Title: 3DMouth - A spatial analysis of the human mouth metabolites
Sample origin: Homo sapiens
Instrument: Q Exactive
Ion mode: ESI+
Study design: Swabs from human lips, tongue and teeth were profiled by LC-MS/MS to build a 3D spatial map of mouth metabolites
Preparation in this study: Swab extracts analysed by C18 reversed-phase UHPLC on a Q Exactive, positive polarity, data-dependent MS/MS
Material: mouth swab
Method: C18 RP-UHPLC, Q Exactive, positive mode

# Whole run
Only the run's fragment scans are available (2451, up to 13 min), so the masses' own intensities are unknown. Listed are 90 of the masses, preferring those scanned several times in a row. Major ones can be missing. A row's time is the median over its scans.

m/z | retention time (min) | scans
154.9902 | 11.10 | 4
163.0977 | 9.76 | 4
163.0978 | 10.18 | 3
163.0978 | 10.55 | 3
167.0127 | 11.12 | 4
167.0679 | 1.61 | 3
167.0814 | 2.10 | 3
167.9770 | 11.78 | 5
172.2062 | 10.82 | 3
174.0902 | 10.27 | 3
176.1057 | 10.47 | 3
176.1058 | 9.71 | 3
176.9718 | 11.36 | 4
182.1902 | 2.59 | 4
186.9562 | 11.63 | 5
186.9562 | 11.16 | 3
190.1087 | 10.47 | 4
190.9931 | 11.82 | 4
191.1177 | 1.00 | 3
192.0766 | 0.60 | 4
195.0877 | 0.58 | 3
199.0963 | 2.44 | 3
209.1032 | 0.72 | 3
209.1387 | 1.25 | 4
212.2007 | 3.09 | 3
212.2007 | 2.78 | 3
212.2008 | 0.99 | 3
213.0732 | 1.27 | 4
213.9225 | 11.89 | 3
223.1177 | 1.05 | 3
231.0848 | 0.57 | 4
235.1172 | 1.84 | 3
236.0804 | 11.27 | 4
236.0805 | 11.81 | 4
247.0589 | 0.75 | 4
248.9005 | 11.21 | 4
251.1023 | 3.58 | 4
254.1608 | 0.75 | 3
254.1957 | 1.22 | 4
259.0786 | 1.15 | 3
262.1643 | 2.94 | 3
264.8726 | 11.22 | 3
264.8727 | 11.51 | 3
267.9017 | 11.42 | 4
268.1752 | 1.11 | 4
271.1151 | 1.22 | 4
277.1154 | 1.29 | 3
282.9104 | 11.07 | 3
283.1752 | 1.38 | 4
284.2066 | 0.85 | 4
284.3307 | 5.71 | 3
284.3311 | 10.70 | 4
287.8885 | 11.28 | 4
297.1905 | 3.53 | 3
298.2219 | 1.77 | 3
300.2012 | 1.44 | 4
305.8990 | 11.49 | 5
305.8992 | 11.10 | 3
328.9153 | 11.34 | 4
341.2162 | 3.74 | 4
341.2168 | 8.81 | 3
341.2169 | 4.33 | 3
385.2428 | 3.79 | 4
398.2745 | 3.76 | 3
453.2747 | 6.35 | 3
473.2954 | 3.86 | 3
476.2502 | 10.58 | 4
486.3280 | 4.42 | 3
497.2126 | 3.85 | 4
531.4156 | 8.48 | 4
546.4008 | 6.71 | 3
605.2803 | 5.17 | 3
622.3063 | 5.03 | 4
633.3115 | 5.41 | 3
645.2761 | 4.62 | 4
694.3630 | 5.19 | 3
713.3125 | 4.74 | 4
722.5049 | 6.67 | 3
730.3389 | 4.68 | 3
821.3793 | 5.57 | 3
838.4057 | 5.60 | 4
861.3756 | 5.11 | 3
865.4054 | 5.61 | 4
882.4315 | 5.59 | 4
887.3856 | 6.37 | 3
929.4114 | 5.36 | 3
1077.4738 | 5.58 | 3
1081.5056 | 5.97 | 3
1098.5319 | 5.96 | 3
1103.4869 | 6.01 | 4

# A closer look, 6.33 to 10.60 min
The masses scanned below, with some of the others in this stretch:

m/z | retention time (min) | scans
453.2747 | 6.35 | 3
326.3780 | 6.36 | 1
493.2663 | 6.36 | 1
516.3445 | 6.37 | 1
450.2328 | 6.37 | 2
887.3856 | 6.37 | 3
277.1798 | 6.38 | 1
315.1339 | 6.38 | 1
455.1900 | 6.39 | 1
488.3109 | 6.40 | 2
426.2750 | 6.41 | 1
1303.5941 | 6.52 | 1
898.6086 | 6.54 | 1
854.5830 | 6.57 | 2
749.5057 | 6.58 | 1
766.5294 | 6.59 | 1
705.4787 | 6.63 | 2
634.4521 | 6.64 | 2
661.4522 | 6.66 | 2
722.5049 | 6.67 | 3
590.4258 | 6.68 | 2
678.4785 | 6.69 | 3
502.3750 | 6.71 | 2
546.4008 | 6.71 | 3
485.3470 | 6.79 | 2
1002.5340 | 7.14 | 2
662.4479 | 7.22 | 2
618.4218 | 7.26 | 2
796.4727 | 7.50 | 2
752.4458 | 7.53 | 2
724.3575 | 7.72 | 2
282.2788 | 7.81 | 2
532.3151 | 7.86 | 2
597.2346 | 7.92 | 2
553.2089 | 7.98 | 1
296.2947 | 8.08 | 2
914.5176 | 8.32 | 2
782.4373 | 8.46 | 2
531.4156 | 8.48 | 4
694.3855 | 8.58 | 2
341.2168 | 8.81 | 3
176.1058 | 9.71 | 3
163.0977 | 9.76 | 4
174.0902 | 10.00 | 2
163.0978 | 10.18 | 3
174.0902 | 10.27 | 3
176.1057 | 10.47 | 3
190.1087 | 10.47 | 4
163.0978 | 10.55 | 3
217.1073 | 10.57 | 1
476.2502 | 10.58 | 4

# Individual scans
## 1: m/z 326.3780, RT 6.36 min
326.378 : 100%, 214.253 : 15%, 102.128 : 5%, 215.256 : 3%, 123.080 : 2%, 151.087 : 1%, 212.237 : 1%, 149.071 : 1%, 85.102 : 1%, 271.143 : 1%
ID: Ion formula probably C22H48N+.
Annotated peaks:
- 102.128: C6H16N+
- 212.237: C14H30N+
- 214.253: C14H32N+
- 326.378: C22H48N+ precursor

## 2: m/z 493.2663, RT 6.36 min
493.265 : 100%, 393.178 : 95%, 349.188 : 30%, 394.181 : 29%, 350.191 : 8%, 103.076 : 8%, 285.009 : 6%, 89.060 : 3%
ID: Likely formula C27H38N2O5 ([M+Na]+, ion C27H38N2NaO5+). Another ion of the same compound would help confirm this.
Annotated peaks:
- 103.076: C5H11O2+
- 349.188: C20H26N2NaO2+
- 393.178: C21H26N2NaO4+
- 493.265: C27H38N2NaO5+ precursor

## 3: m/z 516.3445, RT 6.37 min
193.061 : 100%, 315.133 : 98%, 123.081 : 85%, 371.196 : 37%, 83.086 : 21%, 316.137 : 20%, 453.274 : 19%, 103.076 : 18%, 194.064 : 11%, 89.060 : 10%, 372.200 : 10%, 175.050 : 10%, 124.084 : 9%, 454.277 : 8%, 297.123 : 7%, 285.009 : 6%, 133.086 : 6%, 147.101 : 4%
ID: By mass alone: 89.060 C4H9O2+, 83.086 C6H11+. No confident formula. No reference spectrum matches.

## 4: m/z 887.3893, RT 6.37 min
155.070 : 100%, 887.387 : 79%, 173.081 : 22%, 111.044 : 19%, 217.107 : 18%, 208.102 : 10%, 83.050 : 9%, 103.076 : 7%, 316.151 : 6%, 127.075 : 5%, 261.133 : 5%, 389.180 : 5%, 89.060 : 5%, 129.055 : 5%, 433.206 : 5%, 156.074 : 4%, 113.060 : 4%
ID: Likely formula C40H64O20 ([M+Na]+, ion C40H64NaO20+). Another ion of the same compound would help confirm this.
Annotated peaks:
- 83.050: C5H7O+
- 89.060: C4H9O2+
- 103.076: C5H11O2+
- 111.044: C6H7O2+
- 127.075: C7H11O2+
- 129.055: C6H9O3+
- 173.081: C8H13O4+
- 887.387: C40H64NaO20+ precursor

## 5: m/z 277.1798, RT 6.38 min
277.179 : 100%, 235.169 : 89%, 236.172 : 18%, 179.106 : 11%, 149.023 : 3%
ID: Likely formula C17H24O3 ([M+H]+, ion C17H25O3+).
Annotated peaks:
- 179.106: C11H15O2+
- 235.169: C15H23O2+
- 277.179: C17H25O3+ precursor
Chance of each structure for C17H24O3 [M+H]+:
- (3,6-ditert-butyl-2-formylphenyl) acetate, CC(=O)Oc1c(C(C)(C)C)ccc(C(C)(C)C)c1C=O (9%)
- (2,6-ditert-butyl-4-formylphenyl) acetate, CC(=O)Oc1c(C(C)(C)C)cc(C=O)cc1C(C)(C)C (4%)
- CC(=O)OC=C1C=C(C(C)(C)C)C(=O)C(C(C)(C)C)=C1 (3%)
- other (84%)

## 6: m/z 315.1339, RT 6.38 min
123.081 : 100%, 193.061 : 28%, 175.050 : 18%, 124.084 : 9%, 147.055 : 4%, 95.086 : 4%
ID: Comes out with scan 5, and together they fit one molecule, C17H24O3, as [M+H]+ there and [M+K]+ here. Going by this scan only: Ion formula probably C17H19N2O4+.
Annotated peaks:
- 95.086: C7H11+
- 123.081: C8H11O+
- 147.055: C8H7N2O+
- 175.050: C9H7N2O2+
- 193.061: C9H9N2O3+

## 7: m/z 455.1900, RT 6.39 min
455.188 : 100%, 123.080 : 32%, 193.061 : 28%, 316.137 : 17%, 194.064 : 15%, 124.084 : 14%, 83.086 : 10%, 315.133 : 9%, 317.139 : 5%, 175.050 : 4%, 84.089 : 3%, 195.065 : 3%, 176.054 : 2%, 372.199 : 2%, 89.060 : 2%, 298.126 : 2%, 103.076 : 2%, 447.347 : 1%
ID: Ion formula C20H32NaO10+; adduct and structure open. Another ion of the same compound would help confirm this.

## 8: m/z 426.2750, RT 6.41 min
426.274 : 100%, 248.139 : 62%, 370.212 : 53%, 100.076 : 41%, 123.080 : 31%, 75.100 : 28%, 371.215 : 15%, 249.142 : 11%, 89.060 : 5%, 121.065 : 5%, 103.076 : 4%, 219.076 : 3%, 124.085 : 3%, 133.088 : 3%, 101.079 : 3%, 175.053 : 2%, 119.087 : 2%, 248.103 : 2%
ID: Ion formula probably C25H36N3O3+.
Annotated peaks:
- 100.076: C5H10NO+
- 103.076: C5H11O2+
- 121.065: C8H9O+
- 123.080: C8H11O+
- 219.076: C11H11N2O3+
- 248.139: C13H18N3O2+
- 370.212: C21H28N3O3+
- 426.274: C25H36N3O3+ precursor

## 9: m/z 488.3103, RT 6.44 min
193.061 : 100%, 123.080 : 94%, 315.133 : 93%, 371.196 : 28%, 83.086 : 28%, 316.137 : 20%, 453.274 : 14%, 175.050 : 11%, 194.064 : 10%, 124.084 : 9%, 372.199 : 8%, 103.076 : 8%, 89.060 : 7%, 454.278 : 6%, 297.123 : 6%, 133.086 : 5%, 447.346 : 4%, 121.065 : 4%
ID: Appears at about the same time as scan 2, and together they fit one molecule, C27H38N2O5, as [M+Na]+ there and [M+NH4]+ here. That would make the ion C27H42N3O5+.
Annotated peaks:
- 83.086: C6H11+
- 103.076: C5H11O2+
- 123.080: C8H11O+
- 175.050: C9H7N2O2+
- 193.061: C9H9N2O3+
- 315.133: C17H19N2O4+
- 371.196: C21H27N2O4+
- 453.274: C27H37N2O4+

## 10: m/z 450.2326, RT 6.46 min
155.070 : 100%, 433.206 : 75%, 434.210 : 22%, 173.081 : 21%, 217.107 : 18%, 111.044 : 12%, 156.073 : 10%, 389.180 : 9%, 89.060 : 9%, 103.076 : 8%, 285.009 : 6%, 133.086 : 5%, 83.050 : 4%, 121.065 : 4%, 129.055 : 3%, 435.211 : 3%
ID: [M+NH4]+ of C20H32O10, probably 1,4,7,14,17,20-hexaoxacyclohexacosane-8,13,21,26-tetrone, O=C1CCCCC(=O)OCCOCCOC(=O)CCCCC(=O)OCCOCCO1. Class: Carboxylic acids and derivatives.
Annotated peaks:
- 83.050: C5H7O+
- 89.060: C4H9O2+
- 103.076: C5H11O2+
- 111.044: C6H7O2+
- 173.081: C8H13O4+
- 217.107: C10H17O5+
- 389.180: C18H29O9+
- 433.206: C20H33O10+
Chance of each structure for C20H32O10 [M+NH4]+:
- 1,4,7,14,17,20-hexaoxacyclohexacosane-8,13,21,26-tetrone, O=C1CCCCC(=O)OCCOCCOC(=O)CCCCC(=O)OCCOCCO1 (73%)
- other (27%)

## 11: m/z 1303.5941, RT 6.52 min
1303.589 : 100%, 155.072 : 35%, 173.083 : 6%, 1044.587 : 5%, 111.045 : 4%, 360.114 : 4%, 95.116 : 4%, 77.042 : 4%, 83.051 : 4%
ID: By mass alone: 111.045 C6H7O2+, 83.051 C5H7O+. No confident formula. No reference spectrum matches.

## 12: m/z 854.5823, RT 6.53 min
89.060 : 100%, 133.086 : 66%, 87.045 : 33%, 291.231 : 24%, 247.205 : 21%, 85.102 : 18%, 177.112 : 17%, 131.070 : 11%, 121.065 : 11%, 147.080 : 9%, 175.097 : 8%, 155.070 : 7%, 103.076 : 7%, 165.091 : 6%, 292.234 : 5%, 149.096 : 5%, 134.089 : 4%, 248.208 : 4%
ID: Tentatively CCCCCCCCCc1ccc(OCCOCCOCCOCCOCCOCCOCCOCCOCCOCCOCCOCCOCCOCCO)cc1 or a related isomer (C43H80O15, [M+NH4]+).
Annotated peaks:
- 85.102: C6H13+
- 87.045: C4H7O2+
- 89.060: C4H9O2+
- 103.076: C5H11O2+
- 121.065: C8H9O+
- 131.070: C6H11O3+
- 147.080: C10H11O+
- 149.096: C10H13O+
- 165.091: C10H13O2+
- 175.097: C8H15O4+
- 177.112: C8H17O4+
- 247.205: C17H27O+
- 291.231: C19H31O2+
Chance of each structure for C43H80O15 [M+NH4]+:
- CCCCCCCCCc1ccc(OCCOCCOCCOCCOCCOCCOCCOCCOCCOCCOCCOCCOCCOCCO)cc1 (33%)
- CCC(C)CCC(CC)c1ccc(OCCOCCOCCOCCOCCOCCOCCOCCOCCOCCOCCOCCOCCOCCO)cc1 (6%)
- CCCCCCC(C)(C)c1ccc(OCCOCCOCCOCCOCCOCCOCCOCCOCCOCCOCCOCCOCCOCCO)cc1 (4%)
- other (57%)

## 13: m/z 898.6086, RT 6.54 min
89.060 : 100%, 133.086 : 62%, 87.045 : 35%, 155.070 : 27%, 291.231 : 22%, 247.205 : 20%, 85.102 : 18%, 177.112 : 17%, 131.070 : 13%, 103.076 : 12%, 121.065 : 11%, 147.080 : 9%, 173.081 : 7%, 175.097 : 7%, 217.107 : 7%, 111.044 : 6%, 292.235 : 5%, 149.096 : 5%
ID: Tentatively CCCCCCCCCc1ccc(OCCOCCOCCOCCOCCOCCOCCOCCOCCOCCOCCOCCOCCOCCOCCO)cc1 or a related isomer (C45H84O16, [M+NH4]+).
Annotated peaks:
- 85.102: C6H13+
- 87.045: C4H7O2+
- 89.060: C4H9O2+
- 103.076: C5H11O2+
- 111.044: C6H7O2+
- 121.065: C8H9O+
- 131.070: C6H11O3+
- 147.080: C10H11O+
- 149.096: C10H13O+
- 173.081: C8H13O4+
- 175.097: C8H15O4+
- 177.112: C8H17O4+
- 217.107: C10H17O5+
- 247.205: C17H27O+
- 291.231: C19H31O2+
Chance of each structure for C45H84O16 [M+NH4]+:
- CCCCCCCCCc1ccc(OCCOCCOCCOCCOCCOCCOCCOCCOCCOCCOCCOCCOCCOCCOCCO)cc1 (26%)
- other (74%)

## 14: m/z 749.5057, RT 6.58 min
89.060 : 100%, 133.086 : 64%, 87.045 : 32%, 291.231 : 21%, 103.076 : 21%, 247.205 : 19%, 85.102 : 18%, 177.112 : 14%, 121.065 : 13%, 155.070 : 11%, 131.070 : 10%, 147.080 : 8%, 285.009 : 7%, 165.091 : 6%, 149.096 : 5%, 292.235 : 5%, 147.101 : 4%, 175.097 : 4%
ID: Tentatively CCCCCCCCCc1ccc(OCCOCCOCCOCCOCCOCCOCCOCCOCCOCCOCCOCCO)cc1 or a related isomer (C39H72O13, [M+H]+). Class: Phenol ethers.
Annotated peaks:
- 85.102: C6H13+
- 87.045: C4H7O2+
- 89.060: C4H9O2+
- 103.076: C5H11O2+
- 121.065: C8H9O+
- 131.070: C6H11O3+
- 147.080: C10H11O+
- 147.101: C7H15O3+
- 149.096: C10H13O+
- 165.091: C10H13O2+
- 175.097: C8H15O4+
- 177.112: C8H17O4+
- 247.205: C17H27O+
- 285.009: C7H9O12+
- 291.231: C19H31O2+
Chance of each structure for C39H72O13 [M+H]+:
- CCCCCCCCCc1ccc(OCCOCCOCCOCCOCCOCCOCCOCCOCCOCCOCCOCCO)cc1 (38%)
- other (62%)

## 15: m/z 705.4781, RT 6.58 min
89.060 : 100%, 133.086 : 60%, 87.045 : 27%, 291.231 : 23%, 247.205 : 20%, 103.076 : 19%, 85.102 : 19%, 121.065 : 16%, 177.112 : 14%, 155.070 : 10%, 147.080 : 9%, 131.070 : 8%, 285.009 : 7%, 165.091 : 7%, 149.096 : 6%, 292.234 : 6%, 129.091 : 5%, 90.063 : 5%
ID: Tentatively CCCCCCCCCc1ccc(OCCOCCOCCOCCOCCOCCOCCOCCOCCOCCOCCO)cc1 or a related isomer (C37H68O12, [M+H]+). Class: Phenol ethers.
Annotated peaks:
- 85.102: C6H13+
- 87.045: C4H7O2+
- 89.060: C4H9O2+
- 103.076: C5H11O2+
- 121.065: C8H9O+
- 129.091: C7H13O2+
- 131.070: C6H11O3+
- 147.080: C10H11O+
- 149.096: C10H13O+
- 165.091: C10H13O2+
- 177.112: C8H17O4+
- 247.205: C17H27O+
- 285.009: C7H9O12+
- 291.231: C19H31O2+
Chance of each structure for C37H68O12 [M+H]+:
- CCCCCCCCCc1ccc(OCCOCCOCCOCCOCCOCCOCCOCCOCCOCCOCCO)cc1 (38%)
- CCCCCCC(C)(C)c1ccc(OCCOCCOCCOCCOCCOCCOCCOCCOCCOCCOCCO)cc1 (4%)
- CCC(C)CCC(CC)c1ccc(OCCOCCOCCOCCOCCOCCOCCOCCOCCOCCOCCO)cc1 (3%)
- other (55%)

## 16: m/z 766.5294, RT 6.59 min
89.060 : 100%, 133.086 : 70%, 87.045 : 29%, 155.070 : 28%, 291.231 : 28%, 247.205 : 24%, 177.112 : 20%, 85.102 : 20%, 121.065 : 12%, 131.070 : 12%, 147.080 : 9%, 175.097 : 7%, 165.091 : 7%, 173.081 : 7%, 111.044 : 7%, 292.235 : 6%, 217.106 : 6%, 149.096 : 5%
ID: Appears at about the same time as scan 14, and the two masses fit one molecule, C39H72O13, as [M+H]+ there and [M+NH4]+ here. Tentatively CCCCCCCCCc1ccc(OCCOCCOCCOCCOCCOCCOCCOCCOCCOCCOCCOCCO)cc1 or a related isomer (C39H72O13, [M+NH4]+).
Annotated peaks:
- 85.102: C6H13+
- 87.045: C4H7O2+
- 89.060: C4H9O2+
- 111.044: C6H7O2+
- 121.065: C8H9O+
- 131.070: C6H11O3+
- 147.080: C10H11O+
- 149.096: C10H13O+
- 165.091: C10H13O2+
- 173.081: C8H13O4+
- 175.097: C8H15O4+
- 177.112: C8H17O4+
- 217.106: C10H17O5+
- 247.205: C17H27O+
- 291.231: C19H31O2+
Chance of each structure for C39H72O13 [M+NH4]+:
- CCCCCCCCCc1ccc(OCCOCCOCCOCCOCCOCCOCCOCCOCCOCCOCCOCCO)cc1 (33%)
- CCCCCCC(C)(C)c1ccc(OCCOCCOCCOCCOCCOCCOCCOCCOCCOCCOCCOCCO)cc1 (4%)
- other (63%)

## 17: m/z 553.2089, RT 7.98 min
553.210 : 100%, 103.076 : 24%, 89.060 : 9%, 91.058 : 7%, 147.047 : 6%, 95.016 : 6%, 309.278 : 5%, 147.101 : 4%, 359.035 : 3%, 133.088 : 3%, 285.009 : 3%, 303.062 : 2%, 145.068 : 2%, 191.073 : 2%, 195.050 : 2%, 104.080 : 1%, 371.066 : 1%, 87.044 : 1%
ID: By mass alone: 89.060 C4H9O2+, 87.044 C4H7O2+. No confident formula. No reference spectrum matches.

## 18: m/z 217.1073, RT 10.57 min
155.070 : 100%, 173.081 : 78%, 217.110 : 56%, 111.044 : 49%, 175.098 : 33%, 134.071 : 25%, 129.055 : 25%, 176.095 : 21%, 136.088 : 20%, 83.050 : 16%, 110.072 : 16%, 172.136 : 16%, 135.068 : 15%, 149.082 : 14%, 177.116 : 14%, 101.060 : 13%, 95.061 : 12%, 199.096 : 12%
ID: Losses from the precursor: H2O to 199.096, C2H2O to 175.098. By mass alone: 95.061 C5H7N2+. No confident formula. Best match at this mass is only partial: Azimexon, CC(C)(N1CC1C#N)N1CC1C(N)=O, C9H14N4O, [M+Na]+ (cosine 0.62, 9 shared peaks).

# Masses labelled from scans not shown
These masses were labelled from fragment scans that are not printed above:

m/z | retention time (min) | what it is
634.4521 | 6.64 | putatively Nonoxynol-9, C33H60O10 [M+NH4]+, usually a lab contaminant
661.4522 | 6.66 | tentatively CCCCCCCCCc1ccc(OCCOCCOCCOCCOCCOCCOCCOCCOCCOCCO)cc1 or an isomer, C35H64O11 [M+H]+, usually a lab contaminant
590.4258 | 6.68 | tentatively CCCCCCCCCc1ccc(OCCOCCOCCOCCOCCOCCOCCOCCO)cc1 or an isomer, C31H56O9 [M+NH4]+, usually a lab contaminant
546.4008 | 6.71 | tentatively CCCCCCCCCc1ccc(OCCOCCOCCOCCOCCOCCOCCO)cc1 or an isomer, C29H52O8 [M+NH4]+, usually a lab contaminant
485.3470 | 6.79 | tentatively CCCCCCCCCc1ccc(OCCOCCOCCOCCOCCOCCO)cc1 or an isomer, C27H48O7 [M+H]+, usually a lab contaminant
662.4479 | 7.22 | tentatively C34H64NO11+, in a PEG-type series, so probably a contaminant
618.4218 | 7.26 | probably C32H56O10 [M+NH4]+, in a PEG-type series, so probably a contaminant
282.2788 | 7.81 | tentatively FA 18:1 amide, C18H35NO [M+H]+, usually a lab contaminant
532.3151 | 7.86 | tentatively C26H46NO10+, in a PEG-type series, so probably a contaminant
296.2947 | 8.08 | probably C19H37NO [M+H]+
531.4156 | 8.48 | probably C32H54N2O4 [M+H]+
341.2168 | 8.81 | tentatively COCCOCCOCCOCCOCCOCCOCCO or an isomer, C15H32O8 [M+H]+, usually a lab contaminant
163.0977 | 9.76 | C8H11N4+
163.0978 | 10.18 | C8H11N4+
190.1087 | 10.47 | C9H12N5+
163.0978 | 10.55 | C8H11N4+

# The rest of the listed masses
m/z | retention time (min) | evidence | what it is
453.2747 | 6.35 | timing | probably [M+H-H2O]+ of the molecule that gives 488.3109 (C27H38N2O5)
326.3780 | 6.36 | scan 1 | tentatively C22H48N+
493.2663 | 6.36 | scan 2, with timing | probably [M+Na]+ of the molecule that gives 488.3109 (C27H38N2O5)
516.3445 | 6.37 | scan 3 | unassigned
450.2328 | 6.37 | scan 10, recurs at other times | likely 1,4,7,14,17,20-hexaoxacyclohexacosane-8,13,21,26-tetrone, C20H32O10 [M+NH4]+, usually a lab contaminant (perhaps background, or a peak's tail)
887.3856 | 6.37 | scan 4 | probably C40H64O20 [M+Na]+
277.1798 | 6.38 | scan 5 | probably C17H24O3 [M+H]+
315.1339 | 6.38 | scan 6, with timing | tentatively C17H19N2O4+, though it may just be [M+K]+ of the molecule that gives 277.1798 (C17H24O3)
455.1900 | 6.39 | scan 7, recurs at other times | probably C20H32NaO10+ (perhaps background, or a peak's tail)
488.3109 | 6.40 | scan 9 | probably C27H38N2O5 [M+NH4]+
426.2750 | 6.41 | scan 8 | tentatively C25H36N3O3+
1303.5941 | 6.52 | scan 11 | unassigned
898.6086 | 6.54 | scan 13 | tentatively CCCCCCCCCc1ccc(OCCOCCOCCOCCOCCOCCOCCOCCOCCOCCOCCOCCOCCOCCOCCO)cc1 or an isomer, C45H84O16 [M+NH4]+, usually a lab contaminant
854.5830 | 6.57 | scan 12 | tentatively CCCCCCCCCc1ccc(OCCOCCOCCOCCOCCOCCOCCOCCOCCOCCOCCOCCOCCOCCO)cc1 or an isomer, C43H80O15 [M+NH4]+, usually a lab contaminant
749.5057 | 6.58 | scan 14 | tentatively CCCCCCCCCc1ccc(OCCOCCOCCOCCOCCOCCOCCOCCOCCOCCOCCOCCO)cc1 or an isomer, C39H72O13 [M+H]+, usually a lab contaminant
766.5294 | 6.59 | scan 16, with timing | probably [M+NH4]+ of the molecule that gives 749.5057 (C39H72O13), usually a lab contaminant
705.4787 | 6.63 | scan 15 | tentatively CCCCCCCCCc1ccc(OCCOCCOCCOCCOCCOCCOCCOCCOCCOCCOCCO)cc1 or an isomer, C37H68O12 [M+H]+, usually a lab contaminant
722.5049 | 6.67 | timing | probably [M+NH4]+ of the molecule that gives 705.4787 (C37H68O12), usually a lab contaminant
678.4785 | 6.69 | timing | probably [M+NH4]+ of the molecule that gives 661.4522 (C35H64O11), usually a lab contaminant
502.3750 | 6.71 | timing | probably [M+NH4]+ of the molecule that gives 485.3470 (tentatively CCCCCCCCCc1ccc(OCCOCCOCCOCCOCCOCCO)cc1 or an isomer), usually a lab contaminant
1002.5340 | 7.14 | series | likely a PEG-type polymer or detergent, one of a series 44.026 Da apart in neutral mass
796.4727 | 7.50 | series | likely a PEG-type polymer or detergent, one of a series 44.026 Da apart in neutral mass
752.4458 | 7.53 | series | likely a PEG-type polymer or detergent, one of a series 44.026 Da apart in neutral mass
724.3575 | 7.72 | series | likely a PEG-type polymer or detergent, one of a series 44.026 Da apart in neutral mass
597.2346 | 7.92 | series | likely a PEG-type polymer or detergent, one of a series 44.026 Da apart in neutral mass
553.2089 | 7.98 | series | likely a PEG-type polymer or detergent, one of a series 44.026 Da apart in neutral mass
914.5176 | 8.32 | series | likely a PEG-type polymer or detergent, one of a series 44.026 Da apart in neutral mass
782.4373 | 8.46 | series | likely a PEG-type polymer or detergent, one of a series 44.026 Da apart in neutral mass
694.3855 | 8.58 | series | likely a PEG-type polymer or detergent, one of a series 44.026 Da apart in neutral mass
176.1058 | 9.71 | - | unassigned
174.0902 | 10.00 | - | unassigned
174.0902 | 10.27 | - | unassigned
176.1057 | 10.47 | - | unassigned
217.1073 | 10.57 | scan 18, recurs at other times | unassigned (perhaps background, or a peak's tail)
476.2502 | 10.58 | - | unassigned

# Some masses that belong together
- At 6.40 min, 3 masses probably come from one molecule, C27H38N2O5: 488.3109 [M+NH4]+, 493.2663 [M+Na]+ and 453.2747 [M+H-H2O]+.
- At 6.58 min, 2 masses probably come from one molecule, tentatively CCCCCCCCCc1ccc(OCCOCCOCCOCCOCCOCCOCCOCCOCCOCCOCCOCCO)cc1 or an isomer (C39H72O13), usually a lab contaminant: 749.5057 [M+H]+ and 766.5294 [M+NH4]+.
- At 6.63 min, 2 masses probably come from one molecule, tentatively CCCCCCCCCc1ccc(OCCOCCOCCOCCOCCOCCOCCOCCOCCOCCOCCO)cc1 or an isomer (C37H68O12), usually a lab contaminant: 705.4787 [M+H]+ and 722.5049 [M+NH4]+.
- At 6.66 min, 2 masses probably come from one molecule, tentatively CCCCCCCCCc1ccc(OCCOCCOCCOCCOCCOCCOCCOCCOCCOCCO)cc1 or an isomer (C35H64O11), usually a lab contaminant: 661.4522 [M+H]+ and 678.4785 [M+NH4]+.
- At 6.79 min, 2 masses probably come from one molecule, tentatively CCCCCCCCCc1ccc(OCCOCCOCCOCCOCCOCCO)cc1 or an isomer (C27H48O7), usually a lab contaminant: 485.3470 [M+H]+ and 502.3750 [M+NH4]+.